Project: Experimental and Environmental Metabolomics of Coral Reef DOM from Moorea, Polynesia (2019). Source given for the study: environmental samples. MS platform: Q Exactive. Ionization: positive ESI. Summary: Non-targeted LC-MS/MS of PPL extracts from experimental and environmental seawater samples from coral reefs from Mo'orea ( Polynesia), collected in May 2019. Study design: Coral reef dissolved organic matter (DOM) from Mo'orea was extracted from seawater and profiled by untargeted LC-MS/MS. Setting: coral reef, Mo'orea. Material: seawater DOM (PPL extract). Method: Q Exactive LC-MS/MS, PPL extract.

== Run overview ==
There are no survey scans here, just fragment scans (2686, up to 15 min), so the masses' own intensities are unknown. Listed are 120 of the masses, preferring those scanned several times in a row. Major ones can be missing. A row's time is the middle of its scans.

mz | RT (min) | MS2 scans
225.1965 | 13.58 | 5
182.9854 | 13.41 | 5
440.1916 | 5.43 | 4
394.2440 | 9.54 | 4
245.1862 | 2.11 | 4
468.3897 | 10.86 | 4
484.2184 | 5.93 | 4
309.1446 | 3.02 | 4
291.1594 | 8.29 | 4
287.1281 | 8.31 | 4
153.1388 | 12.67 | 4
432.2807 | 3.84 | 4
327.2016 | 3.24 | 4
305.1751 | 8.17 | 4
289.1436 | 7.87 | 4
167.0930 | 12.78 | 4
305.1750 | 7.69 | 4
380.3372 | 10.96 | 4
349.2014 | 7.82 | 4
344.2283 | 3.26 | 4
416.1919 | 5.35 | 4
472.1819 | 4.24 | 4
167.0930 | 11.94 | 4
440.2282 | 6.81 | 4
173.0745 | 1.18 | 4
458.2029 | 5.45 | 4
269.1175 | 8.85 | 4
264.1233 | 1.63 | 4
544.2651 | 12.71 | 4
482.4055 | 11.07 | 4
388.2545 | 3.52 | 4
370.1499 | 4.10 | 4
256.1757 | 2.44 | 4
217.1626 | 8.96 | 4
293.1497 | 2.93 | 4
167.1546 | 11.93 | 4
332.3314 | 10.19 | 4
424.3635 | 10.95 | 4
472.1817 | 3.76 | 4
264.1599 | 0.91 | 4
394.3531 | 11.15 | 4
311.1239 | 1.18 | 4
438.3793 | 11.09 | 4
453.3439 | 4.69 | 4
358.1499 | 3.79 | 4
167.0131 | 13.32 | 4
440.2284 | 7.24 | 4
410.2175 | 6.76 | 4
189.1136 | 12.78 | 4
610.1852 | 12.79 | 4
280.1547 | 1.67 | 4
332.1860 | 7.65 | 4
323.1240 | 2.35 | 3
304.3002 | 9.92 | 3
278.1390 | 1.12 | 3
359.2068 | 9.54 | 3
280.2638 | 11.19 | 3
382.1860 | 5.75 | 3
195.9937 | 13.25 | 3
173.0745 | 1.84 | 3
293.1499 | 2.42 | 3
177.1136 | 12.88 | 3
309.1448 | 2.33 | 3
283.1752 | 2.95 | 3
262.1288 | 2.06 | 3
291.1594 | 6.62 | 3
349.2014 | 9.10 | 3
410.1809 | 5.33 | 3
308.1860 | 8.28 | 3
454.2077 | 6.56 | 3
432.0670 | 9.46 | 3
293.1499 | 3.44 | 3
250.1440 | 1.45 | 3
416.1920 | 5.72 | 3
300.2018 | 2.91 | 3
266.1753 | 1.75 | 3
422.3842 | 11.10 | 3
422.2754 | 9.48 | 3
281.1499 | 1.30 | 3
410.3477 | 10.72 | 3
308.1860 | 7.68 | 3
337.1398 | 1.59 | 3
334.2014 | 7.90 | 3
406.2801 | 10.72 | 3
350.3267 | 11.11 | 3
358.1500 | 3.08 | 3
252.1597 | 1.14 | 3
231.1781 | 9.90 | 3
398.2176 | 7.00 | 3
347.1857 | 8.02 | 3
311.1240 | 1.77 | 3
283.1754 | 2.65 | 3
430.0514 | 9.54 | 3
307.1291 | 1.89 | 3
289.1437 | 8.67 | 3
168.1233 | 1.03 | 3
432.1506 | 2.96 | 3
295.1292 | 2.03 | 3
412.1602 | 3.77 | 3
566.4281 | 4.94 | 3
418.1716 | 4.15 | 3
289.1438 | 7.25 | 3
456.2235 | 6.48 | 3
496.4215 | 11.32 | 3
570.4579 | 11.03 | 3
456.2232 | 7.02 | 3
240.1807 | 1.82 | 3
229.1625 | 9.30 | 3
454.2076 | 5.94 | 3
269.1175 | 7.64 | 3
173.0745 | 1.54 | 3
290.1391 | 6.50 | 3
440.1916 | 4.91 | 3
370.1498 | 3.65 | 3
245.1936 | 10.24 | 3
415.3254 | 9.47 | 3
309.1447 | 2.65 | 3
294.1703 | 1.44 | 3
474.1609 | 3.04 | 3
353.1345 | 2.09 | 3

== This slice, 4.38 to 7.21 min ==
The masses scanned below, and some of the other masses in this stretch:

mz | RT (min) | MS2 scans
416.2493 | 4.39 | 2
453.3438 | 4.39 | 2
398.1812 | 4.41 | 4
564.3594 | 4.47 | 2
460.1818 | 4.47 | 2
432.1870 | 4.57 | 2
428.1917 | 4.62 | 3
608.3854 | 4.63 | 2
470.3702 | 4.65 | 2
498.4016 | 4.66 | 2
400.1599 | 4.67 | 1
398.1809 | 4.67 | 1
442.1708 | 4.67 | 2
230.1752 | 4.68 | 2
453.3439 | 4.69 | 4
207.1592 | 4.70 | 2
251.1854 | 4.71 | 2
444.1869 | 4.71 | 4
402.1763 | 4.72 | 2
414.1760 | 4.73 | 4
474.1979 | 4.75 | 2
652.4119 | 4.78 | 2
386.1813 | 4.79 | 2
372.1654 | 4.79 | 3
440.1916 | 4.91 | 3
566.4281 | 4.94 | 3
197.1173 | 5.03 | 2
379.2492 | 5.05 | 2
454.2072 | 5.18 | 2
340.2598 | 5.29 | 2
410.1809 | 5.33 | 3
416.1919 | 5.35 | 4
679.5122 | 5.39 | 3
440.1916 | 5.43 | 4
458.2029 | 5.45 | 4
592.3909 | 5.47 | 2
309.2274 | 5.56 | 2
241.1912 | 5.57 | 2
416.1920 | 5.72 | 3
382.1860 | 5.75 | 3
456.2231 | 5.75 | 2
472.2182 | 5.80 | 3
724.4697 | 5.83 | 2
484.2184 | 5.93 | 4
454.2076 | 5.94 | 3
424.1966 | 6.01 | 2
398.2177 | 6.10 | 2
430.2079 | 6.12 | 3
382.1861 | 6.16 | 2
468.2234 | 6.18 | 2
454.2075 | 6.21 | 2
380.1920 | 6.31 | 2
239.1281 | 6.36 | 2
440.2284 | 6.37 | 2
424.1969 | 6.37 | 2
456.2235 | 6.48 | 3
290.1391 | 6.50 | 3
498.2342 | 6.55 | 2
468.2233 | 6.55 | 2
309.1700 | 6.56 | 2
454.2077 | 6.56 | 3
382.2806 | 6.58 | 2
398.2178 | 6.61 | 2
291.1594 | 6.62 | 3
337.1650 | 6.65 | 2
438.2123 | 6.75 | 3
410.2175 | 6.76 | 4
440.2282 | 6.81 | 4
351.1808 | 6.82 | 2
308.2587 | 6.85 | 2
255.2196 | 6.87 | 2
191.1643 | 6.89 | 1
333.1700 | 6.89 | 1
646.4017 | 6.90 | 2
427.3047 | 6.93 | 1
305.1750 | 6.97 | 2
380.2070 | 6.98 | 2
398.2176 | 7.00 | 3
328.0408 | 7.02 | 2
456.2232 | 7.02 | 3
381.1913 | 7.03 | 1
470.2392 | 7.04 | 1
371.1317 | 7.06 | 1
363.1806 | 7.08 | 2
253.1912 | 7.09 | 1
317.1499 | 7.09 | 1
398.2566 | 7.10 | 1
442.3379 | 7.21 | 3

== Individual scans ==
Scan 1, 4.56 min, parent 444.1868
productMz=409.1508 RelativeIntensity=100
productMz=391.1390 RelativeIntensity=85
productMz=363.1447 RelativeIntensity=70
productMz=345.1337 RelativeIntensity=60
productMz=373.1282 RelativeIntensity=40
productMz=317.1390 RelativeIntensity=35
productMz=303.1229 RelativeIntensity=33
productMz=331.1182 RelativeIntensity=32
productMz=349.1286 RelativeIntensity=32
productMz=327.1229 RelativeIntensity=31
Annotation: Likely formula C20H26O10 ([M+NH4]+, ion C20H30NO10+).
Peak assignments: 303.1229: C17H19O5+ | 317.1390: C18H21O5+ | 327.1229: C19H19O5+ | 331.1182: C18H19O6+ | 345.1337: C19H21O6+ | 349.1286: C18H21O7+ | 363.1447: C19H23O7+ | 373.1282: C20H21O7+ | 391.1390: C20H23O8+ (loss of 2 H2O + NH3) | 409.1508: C20H25O9+ (loss of H2O + NH3)

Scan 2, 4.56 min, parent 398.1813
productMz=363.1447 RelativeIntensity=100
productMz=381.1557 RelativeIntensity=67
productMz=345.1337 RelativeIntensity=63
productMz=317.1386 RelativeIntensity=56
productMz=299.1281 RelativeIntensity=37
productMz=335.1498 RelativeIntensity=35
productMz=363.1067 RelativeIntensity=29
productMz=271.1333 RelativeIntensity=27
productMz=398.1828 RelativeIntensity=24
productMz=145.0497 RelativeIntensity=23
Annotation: The ion is C19H28NO8+.
Peak assignments: 145.0497: C6H9O4+ | 271.1333: C17H19O3+ | 299.1281: C18H19O4+ | 317.1386: C18H21O5+ | 335.1498: C18H23O6+ (loss of CH5NO2) | 345.1337: C19H21O6+ (loss of 2 H2O + NH3) | 363.1447: C19H23O7+ (loss of H2O + NH3) | 381.1557: C19H25O8+ (loss of NH3) | 398.1828: C19H28NO8+ precursor

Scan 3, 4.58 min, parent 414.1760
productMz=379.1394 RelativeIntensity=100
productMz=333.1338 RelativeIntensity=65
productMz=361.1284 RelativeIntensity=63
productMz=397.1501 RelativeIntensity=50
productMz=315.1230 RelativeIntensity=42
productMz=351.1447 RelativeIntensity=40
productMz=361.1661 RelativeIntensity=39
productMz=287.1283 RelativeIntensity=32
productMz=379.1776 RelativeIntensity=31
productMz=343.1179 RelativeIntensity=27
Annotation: Likely formula C19H24O9 ([M+NH4]+, ion C19H28NO9+).
Peak assignments: 287.1283: C17H19O4+ | 315.1230: C18H19O5+ | 333.1338: C18H21O6+ | 343.1179: C19H19O6+ | 351.1447: C18H23O7+ (loss of CH5NO2) | 361.1284: C19H21O7+ (loss of 2 H2O + NH3) | 379.1394: C19H23O8+ (loss of H2O + NH3) | 397.1501: C19H25O9+ (loss of NH3)

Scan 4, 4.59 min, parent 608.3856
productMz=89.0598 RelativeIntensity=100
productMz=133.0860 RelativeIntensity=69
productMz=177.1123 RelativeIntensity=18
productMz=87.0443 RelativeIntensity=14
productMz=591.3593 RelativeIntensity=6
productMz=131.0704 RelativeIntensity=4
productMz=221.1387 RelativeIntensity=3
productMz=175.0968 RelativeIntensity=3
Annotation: C26H54O14, [M+NH4]+: HO-PEG13-OH or an isomer (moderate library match). C(COCCOCCOCCOCCOCCOCCO)OCCOCCOCCOCCOCCOCCO.
Peak assignments: 87.0443: C4H7O2+ | 89.0598: C4H9O2+ | 133.0860: C6H13O3+ | 177.1123: C8H17O4+ | 221.1387: C10H21O5+

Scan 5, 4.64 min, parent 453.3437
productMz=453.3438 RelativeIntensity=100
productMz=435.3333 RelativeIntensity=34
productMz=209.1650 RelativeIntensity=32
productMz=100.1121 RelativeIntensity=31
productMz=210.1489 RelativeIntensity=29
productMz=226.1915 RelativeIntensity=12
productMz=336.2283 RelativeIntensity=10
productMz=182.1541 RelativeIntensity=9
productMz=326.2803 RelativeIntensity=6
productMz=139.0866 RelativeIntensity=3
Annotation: The ion is C24H45N4O4+.
Peak assignments: 100.1121: C6H14N+ | 139.0866: C7H11N2O+ | 182.1541: C11H20NO+ | 209.1650: C12H21N2O+ | 210.1489: C12H20NO2+ | 226.1915: C12H24N3O+ | 326.2803: C18H36N3O2+ | 336.2283: C18H30N3O3+ | 435.3333: C24H43N4O3+ (loss of H2O) | 453.3438: C24H45N4O4+ precursor

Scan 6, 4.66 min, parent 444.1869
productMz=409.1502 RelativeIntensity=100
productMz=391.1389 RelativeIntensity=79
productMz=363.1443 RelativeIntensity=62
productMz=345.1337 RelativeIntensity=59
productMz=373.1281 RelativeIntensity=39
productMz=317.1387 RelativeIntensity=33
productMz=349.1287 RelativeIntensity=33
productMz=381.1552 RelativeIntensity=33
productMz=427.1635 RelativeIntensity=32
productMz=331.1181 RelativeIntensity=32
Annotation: Likely formula C20H26O10 ([M+NH4]+, ion C20H30NO10+).
Peak assignments: 317.1387: C18H21O5+ | 331.1181: C18H19O6+ | 345.1337: C19H21O6+ | 349.1287: C18H21O7+ | 363.1443: C19H23O7+ | 373.1281: C20H21O7+ | 381.1552: C19H25O8+ (loss of CH5NO2) | 391.1389: C20H23O8+ (loss of 2 H2O + NH3) | 409.1502: C20H25O9+ (loss of H2O + NH3)

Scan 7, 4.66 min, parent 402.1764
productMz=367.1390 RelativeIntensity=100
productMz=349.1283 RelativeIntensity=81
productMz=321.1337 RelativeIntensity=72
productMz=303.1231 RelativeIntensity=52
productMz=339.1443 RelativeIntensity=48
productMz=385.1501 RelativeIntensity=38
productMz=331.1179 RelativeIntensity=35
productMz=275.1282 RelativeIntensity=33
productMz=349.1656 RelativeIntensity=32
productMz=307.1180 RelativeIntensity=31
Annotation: Likely formula C18H24O9 ([M+NH4]+, ion C18H28NO9+).
Peak assignments: 275.1282: C16H19O4+ | 303.1231: C17H19O5+ | 307.1180: C16H19O6+ | 321.1337: C17H21O6+ | 331.1179: C18H19O6+ | 339.1443: C17H23O7+ (loss of CH5NO2) | 349.1283: C18H21O7+ (loss of 2 H2O + NH3) | 367.1390: C18H23O8+ (loss of H2O + NH3) | 385.1501: C18H25O9+ (loss of NH3)

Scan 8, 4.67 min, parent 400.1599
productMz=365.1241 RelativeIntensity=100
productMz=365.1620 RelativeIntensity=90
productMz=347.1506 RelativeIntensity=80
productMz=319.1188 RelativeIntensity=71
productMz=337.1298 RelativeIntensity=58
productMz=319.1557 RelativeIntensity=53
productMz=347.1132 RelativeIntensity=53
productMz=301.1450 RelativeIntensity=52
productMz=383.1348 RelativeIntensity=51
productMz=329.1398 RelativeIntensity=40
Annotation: Likely formula C18H22O9 ([M+NH4]+, ion C18H26NO9+).
Peak assignments: 319.1188: C17H19O6+ | 337.1298: C17H21O7+ (loss of CH5NO2) | 347.1132: C18H19O7+ (loss of 2 H2O + NH3) | 365.1241: C18H21O8+ (loss of H2O + NH3) | 383.1348: C18H23O9+ (loss of NH3)

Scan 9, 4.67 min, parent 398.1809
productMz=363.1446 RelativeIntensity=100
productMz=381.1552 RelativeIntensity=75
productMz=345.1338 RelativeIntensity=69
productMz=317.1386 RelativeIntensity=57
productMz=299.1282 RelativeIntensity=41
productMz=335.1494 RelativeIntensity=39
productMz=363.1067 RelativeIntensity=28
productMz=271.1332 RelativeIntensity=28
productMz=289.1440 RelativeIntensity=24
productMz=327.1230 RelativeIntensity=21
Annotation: Likely formula C19H24O8 ([M+NH4]+, ion C19H28NO8+).
Peak assignments: 271.1332: C17H19O3+ | 289.1440: C17H21O4+ | 299.1282: C18H19O4+ | 317.1386: C18H21O5+ | 327.1230: C19H19O5+ | 335.1494: C18H23O6+ (loss of CH5NO2) | 345.1338: C19H21O6+ (loss of 2 H2O + NH3) | 363.1446: C19H23O7+ (loss of H2O + NH3) | 381.1552: C19H25O8+ (loss of NH3)

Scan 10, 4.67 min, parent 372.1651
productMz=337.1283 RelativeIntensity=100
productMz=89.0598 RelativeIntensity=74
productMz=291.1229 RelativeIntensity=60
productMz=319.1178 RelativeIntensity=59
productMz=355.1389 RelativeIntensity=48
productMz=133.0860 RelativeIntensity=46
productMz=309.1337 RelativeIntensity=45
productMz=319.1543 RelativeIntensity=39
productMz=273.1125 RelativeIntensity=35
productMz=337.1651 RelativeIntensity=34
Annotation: Likely formula C17H22O8 ([M+NH4]+, ion C17H26NO8+).
Peak assignments: 89.0598: C4H9O2+ | 133.0860: C6H13O3+ | 273.1125: C16H17O4+ | 291.1229: C16H19O5+ | 309.1337: C16H21O6+ (loss of CH5NO2) | 319.1178: C17H19O6+ (loss of 2 H2O + NH3) | 337.1283: C17H21O7+ (loss of H2O + NH3) | 355.1389: C17H23O8+ (loss of NH3)

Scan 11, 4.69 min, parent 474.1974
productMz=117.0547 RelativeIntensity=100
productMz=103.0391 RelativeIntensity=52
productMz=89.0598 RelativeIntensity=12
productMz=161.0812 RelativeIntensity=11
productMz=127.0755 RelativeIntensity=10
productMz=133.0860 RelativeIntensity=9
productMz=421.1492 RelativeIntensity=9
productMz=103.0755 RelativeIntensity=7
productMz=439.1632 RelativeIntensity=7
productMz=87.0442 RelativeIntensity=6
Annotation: Likely formula C21H28O11 ([M+NH4]+, ion C21H32NO11+).
Peak assignments: 87.0442: C4H7O2+ | 89.0598: C4H9O2+ | 103.0391: C4H7O3+ | 103.0755: C5H11O2+ | 117.0547: C5H9O3+ | 127.0755: C7H11O2+ | 133.0860: C6H13O3+ | 161.0812: C7H13O4+ | 421.1492: C21H25O9+ (loss of 2 H2O + NH3)

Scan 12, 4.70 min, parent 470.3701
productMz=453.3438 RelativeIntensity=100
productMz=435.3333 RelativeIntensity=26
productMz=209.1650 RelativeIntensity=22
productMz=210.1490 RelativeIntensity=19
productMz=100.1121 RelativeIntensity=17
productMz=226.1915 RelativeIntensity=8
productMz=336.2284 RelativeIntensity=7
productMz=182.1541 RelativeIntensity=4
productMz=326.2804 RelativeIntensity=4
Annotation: Tentatively O=C1CCCCC(=O)NCCCCCCNC(=O)CCCCC(=O)NCCCCCCN1 (C24H44N4O4, [M+NH4]+).
Ranked candidates for C24H44N4O4 [M+NH4]+: O=C1CCCCC(=O)NCCCCCCNC(=O)CCCCC(=O)NCCCCCCN1, p=68% | not listed, p=32%
Peak assignments: 100.1121: C6H14N+ | 182.1541: C11H20NO+ | 209.1650: C12H21N2O+ | 210.1490: C12H20NO2+ | 226.1915: C12H24N3O+ | 326.2804: C18H36N3O2+ | 435.3333: C24H43N4O3+ (loss of H2O + NH3) | 453.3438: C24H45N4O4+ (loss of NH3)

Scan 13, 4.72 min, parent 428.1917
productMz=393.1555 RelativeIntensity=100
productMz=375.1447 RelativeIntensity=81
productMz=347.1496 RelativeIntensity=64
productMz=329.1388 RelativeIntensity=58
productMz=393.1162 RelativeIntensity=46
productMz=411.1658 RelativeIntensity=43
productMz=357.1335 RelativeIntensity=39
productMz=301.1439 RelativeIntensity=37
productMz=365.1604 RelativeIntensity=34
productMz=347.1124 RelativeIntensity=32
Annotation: Likely formula C20H26O9 ([M+NH4]+, ion C20H30NO9+).
Peak assignments: 301.1439: C18H21O4+ | 329.1388: C19H21O5+ | 347.1124: C18H19O7+ | 347.1496: C19H23O6+ | 357.1335: C20H21O6+ | 365.1604: C19H25O7+ (loss of CH5NO2) | 375.1447: C20H23O7+ (loss of 2 H2O + NH3) | 393.1555: C20H25O8+ (loss of H2O + NH3) | 411.1658: C20H27O9+ (loss of NH3)

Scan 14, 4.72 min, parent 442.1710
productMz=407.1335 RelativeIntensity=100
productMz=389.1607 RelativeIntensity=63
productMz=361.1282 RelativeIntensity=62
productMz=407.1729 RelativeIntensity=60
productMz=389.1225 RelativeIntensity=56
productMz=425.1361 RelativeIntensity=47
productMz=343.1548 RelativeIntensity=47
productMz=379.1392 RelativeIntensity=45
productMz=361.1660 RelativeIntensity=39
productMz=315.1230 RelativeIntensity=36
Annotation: Likely formula C20H24O10 ([M+NH4]+, ion C20H28NO10+).
Peak assignments: 315.1230: C18H19O5+ | 361.1282: C19H21O7+ | 379.1392: C19H23O8+ (loss of CH5NO2) | 389.1225: C20H21O8+ (loss of 2 H2O + NH3) | 407.1335: C20H23O9+ (loss of H2O + NH3)

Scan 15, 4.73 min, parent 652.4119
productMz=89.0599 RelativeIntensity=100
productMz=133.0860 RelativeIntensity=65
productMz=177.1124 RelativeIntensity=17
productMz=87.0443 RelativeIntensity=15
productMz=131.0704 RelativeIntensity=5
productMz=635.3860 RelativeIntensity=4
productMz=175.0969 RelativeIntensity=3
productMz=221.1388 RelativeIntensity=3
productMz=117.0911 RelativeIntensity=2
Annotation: Tentative: HO-PEG14-OH (C28H58O15, [M+NH4]+), C(COCCOCCOCCOCCOCCOCCOCCOCCO)OCCOCCOCCOCCOCCO, or a close isomer.
Peak assignments: 87.0443: C4H7O2+ | 89.0599: C4H9O2+ | 117.0911: C6H13O2+ | 131.0704: C6H11O3+ | 133.0860: C6H13O3+ | 175.0969: C8H15O4+ | 177.1124: C8H17O4+ | 221.1388: C10H21O5+ | 635.3860: C28H59O15+ (loss of NH3)

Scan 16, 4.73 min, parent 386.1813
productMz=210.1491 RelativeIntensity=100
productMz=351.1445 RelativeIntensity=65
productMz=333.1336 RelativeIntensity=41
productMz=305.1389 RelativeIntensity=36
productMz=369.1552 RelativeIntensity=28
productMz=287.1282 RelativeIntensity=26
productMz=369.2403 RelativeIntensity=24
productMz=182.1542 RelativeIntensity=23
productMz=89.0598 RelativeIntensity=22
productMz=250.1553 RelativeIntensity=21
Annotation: The ion is C18H28NO8+.
Peak assignments: 89.0598: C4H9O2+ | 182.1542: C11H20NO+ | 210.1491: C12H20NO2+ | 287.1282: C17H19O4+ | 305.1389: C17H21O5+ | 333.1336: C18H21O6+ (loss of 2 H2O + NH3) | 351.1445: C18H23O7+ (loss of H2O + NH3) | 369.1552: C18H25O8+ (loss of NH3)

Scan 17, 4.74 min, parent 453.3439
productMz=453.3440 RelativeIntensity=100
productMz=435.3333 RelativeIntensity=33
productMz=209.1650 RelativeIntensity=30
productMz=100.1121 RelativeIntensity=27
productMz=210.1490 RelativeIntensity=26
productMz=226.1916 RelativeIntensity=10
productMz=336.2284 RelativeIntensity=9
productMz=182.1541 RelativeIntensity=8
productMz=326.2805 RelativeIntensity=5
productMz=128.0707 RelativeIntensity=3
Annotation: Elutes with scan 12, and the two masses fit one molecule, C24H44N4O4, as [M+NH4]+ there and [M+H]+ here. So this ion is probably C24H45N4O4+.
Peak assignments: 100.1121: C6H14N+ | 128.0707: C6H10NO2+ | 182.1541: C11H20NO+ | 209.1650: C12H21N2O+ | 210.1490: C12H20NO2+ | 226.1916: C12H24N3O+ | 326.2805: C18H36N3O2+ | 336.2284: C18H30N3O3+ | 435.3333: C24H43N4O3+ (loss of H2O) | 453.3440: C24H45N4O4+ precursor

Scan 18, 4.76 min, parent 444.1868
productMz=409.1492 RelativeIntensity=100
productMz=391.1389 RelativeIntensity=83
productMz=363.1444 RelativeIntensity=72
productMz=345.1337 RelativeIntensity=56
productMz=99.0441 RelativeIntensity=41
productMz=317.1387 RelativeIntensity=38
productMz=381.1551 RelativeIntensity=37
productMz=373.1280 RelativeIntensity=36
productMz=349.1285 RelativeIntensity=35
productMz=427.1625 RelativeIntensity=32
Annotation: Likely formula C20H26O10 ([M+NH4]+, ion C20H30NO10+).
Peak assignments: 99.0441: C5H7O2+ | 317.1387: C18H21O5+ | 345.1337: C19H21O6+ | 349.1285: C18H21O7+ | 363.1444: C19H23O7+ | 373.1280: C20H21O7+ | 381.1551: C19H25O8+ (loss of CH5NO2) | 391.1389: C20H23O8+ (loss of 2 H2O + NH3) | 409.1492: C20H25O9+ (loss of H2O + NH3)

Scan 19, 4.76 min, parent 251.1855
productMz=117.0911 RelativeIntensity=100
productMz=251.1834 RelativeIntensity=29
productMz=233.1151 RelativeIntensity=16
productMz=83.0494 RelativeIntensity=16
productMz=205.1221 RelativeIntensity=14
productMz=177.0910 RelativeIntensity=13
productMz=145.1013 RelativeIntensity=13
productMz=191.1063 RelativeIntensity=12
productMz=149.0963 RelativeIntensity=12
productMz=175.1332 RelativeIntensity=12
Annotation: Likely formula C12H26O5 ([M+H]+, ion C12H27O5+). Likely class: Organooxygen compounds.
Peak assignments: 83.0494: C5H7O+ | 117.0911: C6H13O2+ | 149.0963: C10H13O+ | 175.1332: C9H19O3+ (loss of C3H8O2) | 251.1834: C12H27O5+ precursor

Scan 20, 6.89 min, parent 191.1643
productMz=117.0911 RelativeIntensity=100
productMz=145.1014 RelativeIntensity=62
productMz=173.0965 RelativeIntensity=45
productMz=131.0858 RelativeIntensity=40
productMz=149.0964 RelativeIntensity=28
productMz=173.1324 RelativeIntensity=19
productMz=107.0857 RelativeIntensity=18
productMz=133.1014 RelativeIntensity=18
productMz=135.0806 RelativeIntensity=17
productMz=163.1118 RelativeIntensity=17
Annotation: Likely formula C10H22O3 ([M+H]+, ion C10H23O3+).

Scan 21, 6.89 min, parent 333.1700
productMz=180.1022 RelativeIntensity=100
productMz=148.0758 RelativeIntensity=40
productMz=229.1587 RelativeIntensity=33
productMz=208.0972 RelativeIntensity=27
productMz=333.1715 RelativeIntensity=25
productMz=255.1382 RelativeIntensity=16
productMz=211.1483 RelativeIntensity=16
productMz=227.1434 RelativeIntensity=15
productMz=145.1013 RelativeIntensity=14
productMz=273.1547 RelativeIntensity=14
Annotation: Ion formula probably C19H25O5+.
Peak assignments: 145.1013: C11H13+ | 211.1483: C16H19+ | 227.1434: C16H19O+ | 229.1587: C16H21O+ | 255.1382: C17H19O2+ (loss of C2H6O3) | 333.1715: C19H25O5+ precursor

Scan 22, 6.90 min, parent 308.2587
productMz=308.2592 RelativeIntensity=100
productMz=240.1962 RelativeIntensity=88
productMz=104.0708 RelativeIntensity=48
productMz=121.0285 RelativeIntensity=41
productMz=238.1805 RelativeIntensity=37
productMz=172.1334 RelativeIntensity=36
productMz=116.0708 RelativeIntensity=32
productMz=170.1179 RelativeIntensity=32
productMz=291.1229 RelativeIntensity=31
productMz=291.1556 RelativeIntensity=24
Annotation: Ion formula probably C19H34NO2+.
Peak assignments: 104.0708: C4H10NO2+ | 116.0708: C5H10NO2+ | 121.0285: C7H5O2+ | 170.1179: C9H16NO2+ | 172.1334: C9H18NO2+ | 238.1805: C14H24NO2+ (loss of C5H10) | 240.1962: C14H26NO2+ (loss of C5H8) | 308.2592: C19H34NO2+ precursor

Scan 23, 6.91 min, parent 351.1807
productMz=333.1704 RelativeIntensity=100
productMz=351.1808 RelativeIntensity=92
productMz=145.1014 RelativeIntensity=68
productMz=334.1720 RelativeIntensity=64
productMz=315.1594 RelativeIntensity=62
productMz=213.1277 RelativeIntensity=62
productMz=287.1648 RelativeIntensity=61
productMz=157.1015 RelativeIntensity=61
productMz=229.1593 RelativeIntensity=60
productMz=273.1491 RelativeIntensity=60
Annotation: Likely formula C19H26O6 ([M+H]+, ion C19H27O6+).
Peak assignments: 145.1014: C11H13+ | 157.1015: C12H13+ | 213.1277: C15H17O+ | 229.1593: C16H21O+ | 273.1491: C17H21O3+ (loss of C2H6O3) | 287.1648: C18H23O3+ (loss of CH2O2 + H2O) | 315.1594: C19H23O4+ (loss of 2 H2O) | 333.1704: C19H25O5+ (loss of H2O) | 351.1808: C19H27O6+ precursor

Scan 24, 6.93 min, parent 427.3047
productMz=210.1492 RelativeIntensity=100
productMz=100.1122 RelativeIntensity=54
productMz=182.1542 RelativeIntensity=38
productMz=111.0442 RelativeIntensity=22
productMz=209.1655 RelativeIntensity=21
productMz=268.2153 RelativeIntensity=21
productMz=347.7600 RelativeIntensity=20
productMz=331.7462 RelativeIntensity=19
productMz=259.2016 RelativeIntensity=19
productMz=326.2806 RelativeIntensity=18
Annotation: Fragments with one fitting formula: 111.0442 C6H7O2+, 100.1122 C6H14N+. Formula: undetermined. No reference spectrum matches.

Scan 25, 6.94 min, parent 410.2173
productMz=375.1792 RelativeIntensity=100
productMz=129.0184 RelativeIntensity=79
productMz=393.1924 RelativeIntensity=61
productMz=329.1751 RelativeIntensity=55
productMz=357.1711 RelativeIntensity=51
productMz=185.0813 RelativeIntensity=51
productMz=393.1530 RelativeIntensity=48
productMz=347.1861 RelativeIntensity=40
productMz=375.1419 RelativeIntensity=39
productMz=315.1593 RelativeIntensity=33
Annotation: Likely formula C21H28O7 ([M+NH4]+, ion C21H32NO7+).
Peak assignments: 129.0184: C5H5O4+ | 185.0813: C9H13O4+ | 315.1593: C19H23O4+ | 329.1751: C20H25O4+ | 347.1861: C20H27O5+ (loss of CH5NO2) | 357.1711: C21H25O5+ (loss of 2 H2O + NH3) | 393.1924: C21H29O7+ (loss of NH3)

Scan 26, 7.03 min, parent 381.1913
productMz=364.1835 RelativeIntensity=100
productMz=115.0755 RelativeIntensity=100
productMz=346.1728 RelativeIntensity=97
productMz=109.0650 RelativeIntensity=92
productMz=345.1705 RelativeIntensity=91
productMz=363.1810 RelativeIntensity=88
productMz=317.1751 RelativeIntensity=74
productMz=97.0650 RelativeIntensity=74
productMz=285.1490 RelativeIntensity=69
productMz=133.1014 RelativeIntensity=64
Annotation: Likely formula C20H28O7 ([M+H]+, ion C20H29O7+).
Peak assignments: 97.0650: C6H9O+ | 109.0650: C7H9O+ | 115.0755: C6H11O2+ | 133.1014: C10H13+ | 285.1490: C18H21O3+ | 317.1751: C19H25O4+ (loss of CH2O2 + H2O) | 345.1705: C20H25O5+ (loss of 2 H2O) | 363.1810: C20H27O6+ (loss of H2O)

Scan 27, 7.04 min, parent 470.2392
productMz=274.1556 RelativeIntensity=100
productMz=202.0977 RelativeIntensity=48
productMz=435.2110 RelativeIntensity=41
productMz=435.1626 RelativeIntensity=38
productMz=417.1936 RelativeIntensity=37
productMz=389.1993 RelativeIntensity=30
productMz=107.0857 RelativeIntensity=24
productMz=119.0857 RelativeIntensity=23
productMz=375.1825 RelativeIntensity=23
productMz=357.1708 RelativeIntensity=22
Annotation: Likely formula C23H32O9 ([M+NH4]+, ion C23H36NO9+).
Peak assignments: 107.0857: C8H11+ | 119.0857: C9H11+ | 357.1708: C21H25O5+

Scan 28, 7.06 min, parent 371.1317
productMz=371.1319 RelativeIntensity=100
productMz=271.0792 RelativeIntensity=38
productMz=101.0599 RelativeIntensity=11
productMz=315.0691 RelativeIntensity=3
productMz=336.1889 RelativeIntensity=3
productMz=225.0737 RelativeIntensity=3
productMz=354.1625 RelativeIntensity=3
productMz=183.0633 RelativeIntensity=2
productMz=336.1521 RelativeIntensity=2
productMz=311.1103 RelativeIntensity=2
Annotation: Likely formula C15H24O9 ([M+Na]+, ion C15H24NaO9+).
Peak assignments: 101.0599: C5H9O2+ | 183.0633: C7H12NaO4+ | 225.0737: C9H14NaO5+ | 271.0792: C10H16NaO7+ | 311.1103: C13H20NaO7+ (loss of C2H4O2) | 315.0691: C11H16NaO9+ (loss of C4H8) | 371.1319: C15H24NaO9+ precursor

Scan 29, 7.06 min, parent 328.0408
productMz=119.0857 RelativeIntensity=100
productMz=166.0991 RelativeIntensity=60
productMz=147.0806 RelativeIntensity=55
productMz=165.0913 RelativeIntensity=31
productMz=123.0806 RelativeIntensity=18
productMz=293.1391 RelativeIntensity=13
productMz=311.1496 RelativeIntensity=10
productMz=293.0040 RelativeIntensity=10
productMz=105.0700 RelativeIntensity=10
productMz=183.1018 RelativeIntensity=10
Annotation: Losses from the precursor: H2O + NH3 to 293.0040. Fragments with one fitting formula: 123.0806 C8H11O+, 119.0857 C9H11+, 105.0700 C8H9+. Formula candidates: C14H15ClNO4S+ 0.33. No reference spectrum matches.

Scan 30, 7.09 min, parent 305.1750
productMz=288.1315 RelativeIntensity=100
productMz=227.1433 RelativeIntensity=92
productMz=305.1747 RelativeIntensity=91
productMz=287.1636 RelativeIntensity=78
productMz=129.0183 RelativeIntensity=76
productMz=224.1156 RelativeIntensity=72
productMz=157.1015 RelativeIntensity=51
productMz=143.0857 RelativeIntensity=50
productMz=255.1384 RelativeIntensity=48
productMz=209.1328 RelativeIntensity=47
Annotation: The ion is C18H25O4+.
Peak assignments: 129.0183: C5H5O4+ | 143.0857: C11H11+ | 157.1015: C12H13+ | 209.1328: C16H17+ | 227.1433: C16H19O+ (loss of C2H6O3) | 255.1384: C17H19O2+ | 287.1636: C18H23O3+ (loss of H2O) | 305.1747: C18H25O4+ precursor

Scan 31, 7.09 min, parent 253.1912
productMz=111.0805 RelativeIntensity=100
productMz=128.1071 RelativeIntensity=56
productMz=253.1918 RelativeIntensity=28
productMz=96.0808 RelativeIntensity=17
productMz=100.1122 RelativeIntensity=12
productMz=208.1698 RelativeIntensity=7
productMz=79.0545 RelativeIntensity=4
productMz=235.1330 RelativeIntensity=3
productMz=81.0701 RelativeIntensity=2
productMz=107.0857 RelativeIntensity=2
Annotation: Likely formula C14H24N2O2 ([M+H]+, ion C14H25N2O2+).
Peak assignments: 96.0808: C6H10N+ | 100.1122: C6H14N+ | 111.0805: C7H11O+ | 128.1071: C7H14NO+ | 208.1698: C13H22NO+ (loss of CH3NO) | 253.1918: C14H25N2O2+ precursor

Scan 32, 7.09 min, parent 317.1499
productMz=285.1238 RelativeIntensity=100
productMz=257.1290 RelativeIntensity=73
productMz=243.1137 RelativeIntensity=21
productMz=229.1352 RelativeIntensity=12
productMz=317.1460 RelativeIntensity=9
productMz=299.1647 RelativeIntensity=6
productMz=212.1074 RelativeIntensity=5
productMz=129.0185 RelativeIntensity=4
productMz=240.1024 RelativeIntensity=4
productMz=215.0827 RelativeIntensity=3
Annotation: Likely formula C17H20N2O4 ([M+H]+, ion C17H21N2O4+).
Peak assignments: 129.0185: C5H5O4+ | 212.1074: C14H14NO+ | 243.1137: C14H15N2O2+ (loss of C3H6O2) | 257.1290: C15H17N2O2+ (loss of C2H4O2) | 285.1238: C16H17N2O3+ (loss of CH4O)

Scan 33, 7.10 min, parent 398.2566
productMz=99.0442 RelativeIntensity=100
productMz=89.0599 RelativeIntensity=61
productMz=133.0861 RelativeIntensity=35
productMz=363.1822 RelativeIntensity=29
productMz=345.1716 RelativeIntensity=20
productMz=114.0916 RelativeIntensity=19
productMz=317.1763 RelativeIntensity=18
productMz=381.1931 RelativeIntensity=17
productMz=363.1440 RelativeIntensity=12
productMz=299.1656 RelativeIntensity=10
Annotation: Fragments with one fitting formula: 133.0861 C6H13O3+, 114.0916 C6H12NO+, 99.0442 C5H7O2+, 89.0599 C4H9O2+. Formula: undetermined. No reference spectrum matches.

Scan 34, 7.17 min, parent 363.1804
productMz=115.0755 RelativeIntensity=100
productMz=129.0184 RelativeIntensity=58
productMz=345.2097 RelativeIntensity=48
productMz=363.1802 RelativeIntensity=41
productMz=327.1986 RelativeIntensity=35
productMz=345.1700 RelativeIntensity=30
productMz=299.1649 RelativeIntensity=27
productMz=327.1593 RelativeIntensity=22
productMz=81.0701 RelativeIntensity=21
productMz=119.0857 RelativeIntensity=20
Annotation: Elutes with scan 26, and the two masses fit one molecule, C20H28O7, as [M+H]+ there and [M+H-H2O]+ here. That would make the ion C20H27O6+.
Peak assignments: 81.0701: C6H9+ | 115.0755: C6H11O2+ | 119.0857: C9H11+ | 129.0184: C5H5O4+ | 299.1649: C19H23O3+ (loss of CH2O2 + H2O) | 327.1593: C20H23O4+ (loss of 2 H2O) | 345.1700: C20H25O5+ (loss of H2O) | 363.1802: C20H27O6+ precursor

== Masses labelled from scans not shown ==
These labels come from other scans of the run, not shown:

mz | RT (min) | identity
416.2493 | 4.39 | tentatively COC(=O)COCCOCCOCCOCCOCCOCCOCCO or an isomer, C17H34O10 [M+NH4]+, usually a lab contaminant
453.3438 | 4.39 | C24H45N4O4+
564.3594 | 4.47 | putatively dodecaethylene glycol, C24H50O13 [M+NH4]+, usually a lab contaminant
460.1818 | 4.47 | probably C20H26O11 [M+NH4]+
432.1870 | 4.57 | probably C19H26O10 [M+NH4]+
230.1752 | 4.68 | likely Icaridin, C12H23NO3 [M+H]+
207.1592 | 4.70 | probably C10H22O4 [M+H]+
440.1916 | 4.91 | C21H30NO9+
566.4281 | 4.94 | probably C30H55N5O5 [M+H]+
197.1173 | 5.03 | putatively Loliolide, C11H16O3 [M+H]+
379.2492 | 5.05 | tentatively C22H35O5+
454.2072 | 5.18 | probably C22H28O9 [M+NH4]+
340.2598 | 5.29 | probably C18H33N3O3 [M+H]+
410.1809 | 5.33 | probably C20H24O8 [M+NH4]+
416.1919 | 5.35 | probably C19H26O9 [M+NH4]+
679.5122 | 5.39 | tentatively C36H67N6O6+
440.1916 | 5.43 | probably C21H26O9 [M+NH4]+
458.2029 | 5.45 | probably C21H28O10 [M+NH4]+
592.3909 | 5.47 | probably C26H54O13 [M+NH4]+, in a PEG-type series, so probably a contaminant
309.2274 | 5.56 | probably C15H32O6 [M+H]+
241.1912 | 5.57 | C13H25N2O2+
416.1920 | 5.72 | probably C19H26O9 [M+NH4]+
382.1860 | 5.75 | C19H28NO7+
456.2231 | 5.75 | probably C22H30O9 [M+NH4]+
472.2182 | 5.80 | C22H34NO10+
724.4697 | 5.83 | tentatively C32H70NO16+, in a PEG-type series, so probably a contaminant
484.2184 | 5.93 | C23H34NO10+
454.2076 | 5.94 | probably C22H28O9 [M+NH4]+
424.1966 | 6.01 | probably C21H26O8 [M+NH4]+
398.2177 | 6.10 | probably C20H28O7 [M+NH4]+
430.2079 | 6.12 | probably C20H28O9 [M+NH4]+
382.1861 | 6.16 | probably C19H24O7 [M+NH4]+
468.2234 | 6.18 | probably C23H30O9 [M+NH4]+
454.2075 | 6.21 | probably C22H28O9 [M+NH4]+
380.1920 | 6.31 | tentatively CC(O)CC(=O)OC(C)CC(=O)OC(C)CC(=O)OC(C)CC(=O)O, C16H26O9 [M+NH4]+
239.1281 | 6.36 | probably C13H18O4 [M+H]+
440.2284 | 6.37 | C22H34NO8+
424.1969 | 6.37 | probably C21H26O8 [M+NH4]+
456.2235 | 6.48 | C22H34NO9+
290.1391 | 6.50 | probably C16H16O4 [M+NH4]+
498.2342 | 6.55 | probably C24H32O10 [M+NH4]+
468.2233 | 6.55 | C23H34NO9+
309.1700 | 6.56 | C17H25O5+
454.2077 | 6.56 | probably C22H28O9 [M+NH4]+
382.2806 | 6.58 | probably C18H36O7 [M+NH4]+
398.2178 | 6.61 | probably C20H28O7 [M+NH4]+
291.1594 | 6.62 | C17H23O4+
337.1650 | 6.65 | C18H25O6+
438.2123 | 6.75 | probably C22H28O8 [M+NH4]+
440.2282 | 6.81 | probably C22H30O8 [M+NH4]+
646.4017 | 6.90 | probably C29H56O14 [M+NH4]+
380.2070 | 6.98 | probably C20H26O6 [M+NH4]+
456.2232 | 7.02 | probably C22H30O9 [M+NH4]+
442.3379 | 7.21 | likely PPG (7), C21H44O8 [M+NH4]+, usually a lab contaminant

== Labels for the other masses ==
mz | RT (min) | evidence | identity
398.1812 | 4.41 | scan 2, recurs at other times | C19H28NO8+ (perhaps background, or a peak's tail)
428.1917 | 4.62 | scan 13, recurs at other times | probably C20H26O9 [M+NH4]+ (perhaps background, or a peak's tail)
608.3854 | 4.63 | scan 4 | tentatively HO-PEG13-OH or an isomer, C26H54O14 [M+NH4]+, usually a lab contaminant
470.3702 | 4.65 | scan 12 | tentatively O=C1CCCCC(=O)NCCCCCCNC(=O)CCCCC(=O)NCCCCCCN1, C24H44N4O4 [M+NH4]+, usually a lab contaminant
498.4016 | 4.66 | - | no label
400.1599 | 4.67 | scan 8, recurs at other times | probably C18H22O9 [M+NH4]+ (perhaps background, or a peak's tail)
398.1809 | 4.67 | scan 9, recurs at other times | probably C19H24O8 [M+NH4]+ (perhaps background, or a peak's tail)
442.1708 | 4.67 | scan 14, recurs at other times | probably C20H24O10 [M+NH4]+ (perhaps background, or a peak's tail)
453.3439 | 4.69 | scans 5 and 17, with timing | probably [M+H]+ of the molecule that gives 470.3702 (tentatively O=C1CCCCC(=O)NCCCCCCNC(=O)CCCCC(=O)NCCCCCCN1), usually a lab contaminant
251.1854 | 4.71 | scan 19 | probably C12H26O5 [M+H]+
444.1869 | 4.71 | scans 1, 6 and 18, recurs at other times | probably C20H26O10 [M+NH4]+ (perhaps background, or a peak's tail)
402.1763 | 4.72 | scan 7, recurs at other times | probably C18H24O9 [M+NH4]+ (perhaps background, or a peak's tail)
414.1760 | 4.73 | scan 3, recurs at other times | probably C19H24O9 [M+NH4]+ (perhaps background, or a peak's tail)
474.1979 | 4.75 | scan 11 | probably C21H28O11 [M+NH4]+
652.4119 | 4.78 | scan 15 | tentatively HO-PEG14-OH or an isomer, C28H58O15 [M+NH4]+, usually a lab contaminant
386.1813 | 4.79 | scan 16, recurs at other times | C18H28NO8+ (perhaps background, or a peak's tail)
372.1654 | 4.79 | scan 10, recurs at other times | probably C17H22O8 [M+NH4]+ (perhaps background, or a peak's tail)
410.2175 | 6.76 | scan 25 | probably C21H28O7 [M+NH4]+
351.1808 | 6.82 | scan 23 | probably C19H26O6 [M+H]+
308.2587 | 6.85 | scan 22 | tentatively C19H34NO2+
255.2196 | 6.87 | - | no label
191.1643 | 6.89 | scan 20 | probably C10H22O3 [M+H]+
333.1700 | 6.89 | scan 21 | tentatively C19H25O5+
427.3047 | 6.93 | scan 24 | no label
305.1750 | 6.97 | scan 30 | C18H25O4+
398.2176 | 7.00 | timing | probably [M+NH4]+ of the molecule that gives 381.1913 (C20H28O7)
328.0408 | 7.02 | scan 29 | no label
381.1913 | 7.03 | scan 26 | probably C20H28O7 [M+H]+
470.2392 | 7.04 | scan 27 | probably C23H32O9 [M+NH4]+
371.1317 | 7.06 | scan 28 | probably C15H24O9 [M+Na]+
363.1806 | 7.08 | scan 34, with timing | probably [M+H-H2O]+ of the molecule that gives 381.1913 (C20H28O7)
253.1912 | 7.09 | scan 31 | probably C14H24N2O2 [M+H]+
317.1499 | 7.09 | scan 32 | probably C17H20N2O4 [M+H]+
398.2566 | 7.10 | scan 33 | no label

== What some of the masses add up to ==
- At 4.65 min, 2 masses probably come from one molecule, tentatively O=C1CCCCC(=O)NCCCCCCNC(=O)CCCCC(=O)NCCCCCCN1 (C24H44N4O4), usually a lab contaminant: 470.3702 [M+NH4]+ and 453.3439 [M+H]+.
- At 7.03 min, 3 masses probably come from one molecule, C20H28O7: 381.1913 [M+H]+, 398.2176 [M+NH4]+ and 363.1806 [M+H-H2O]+.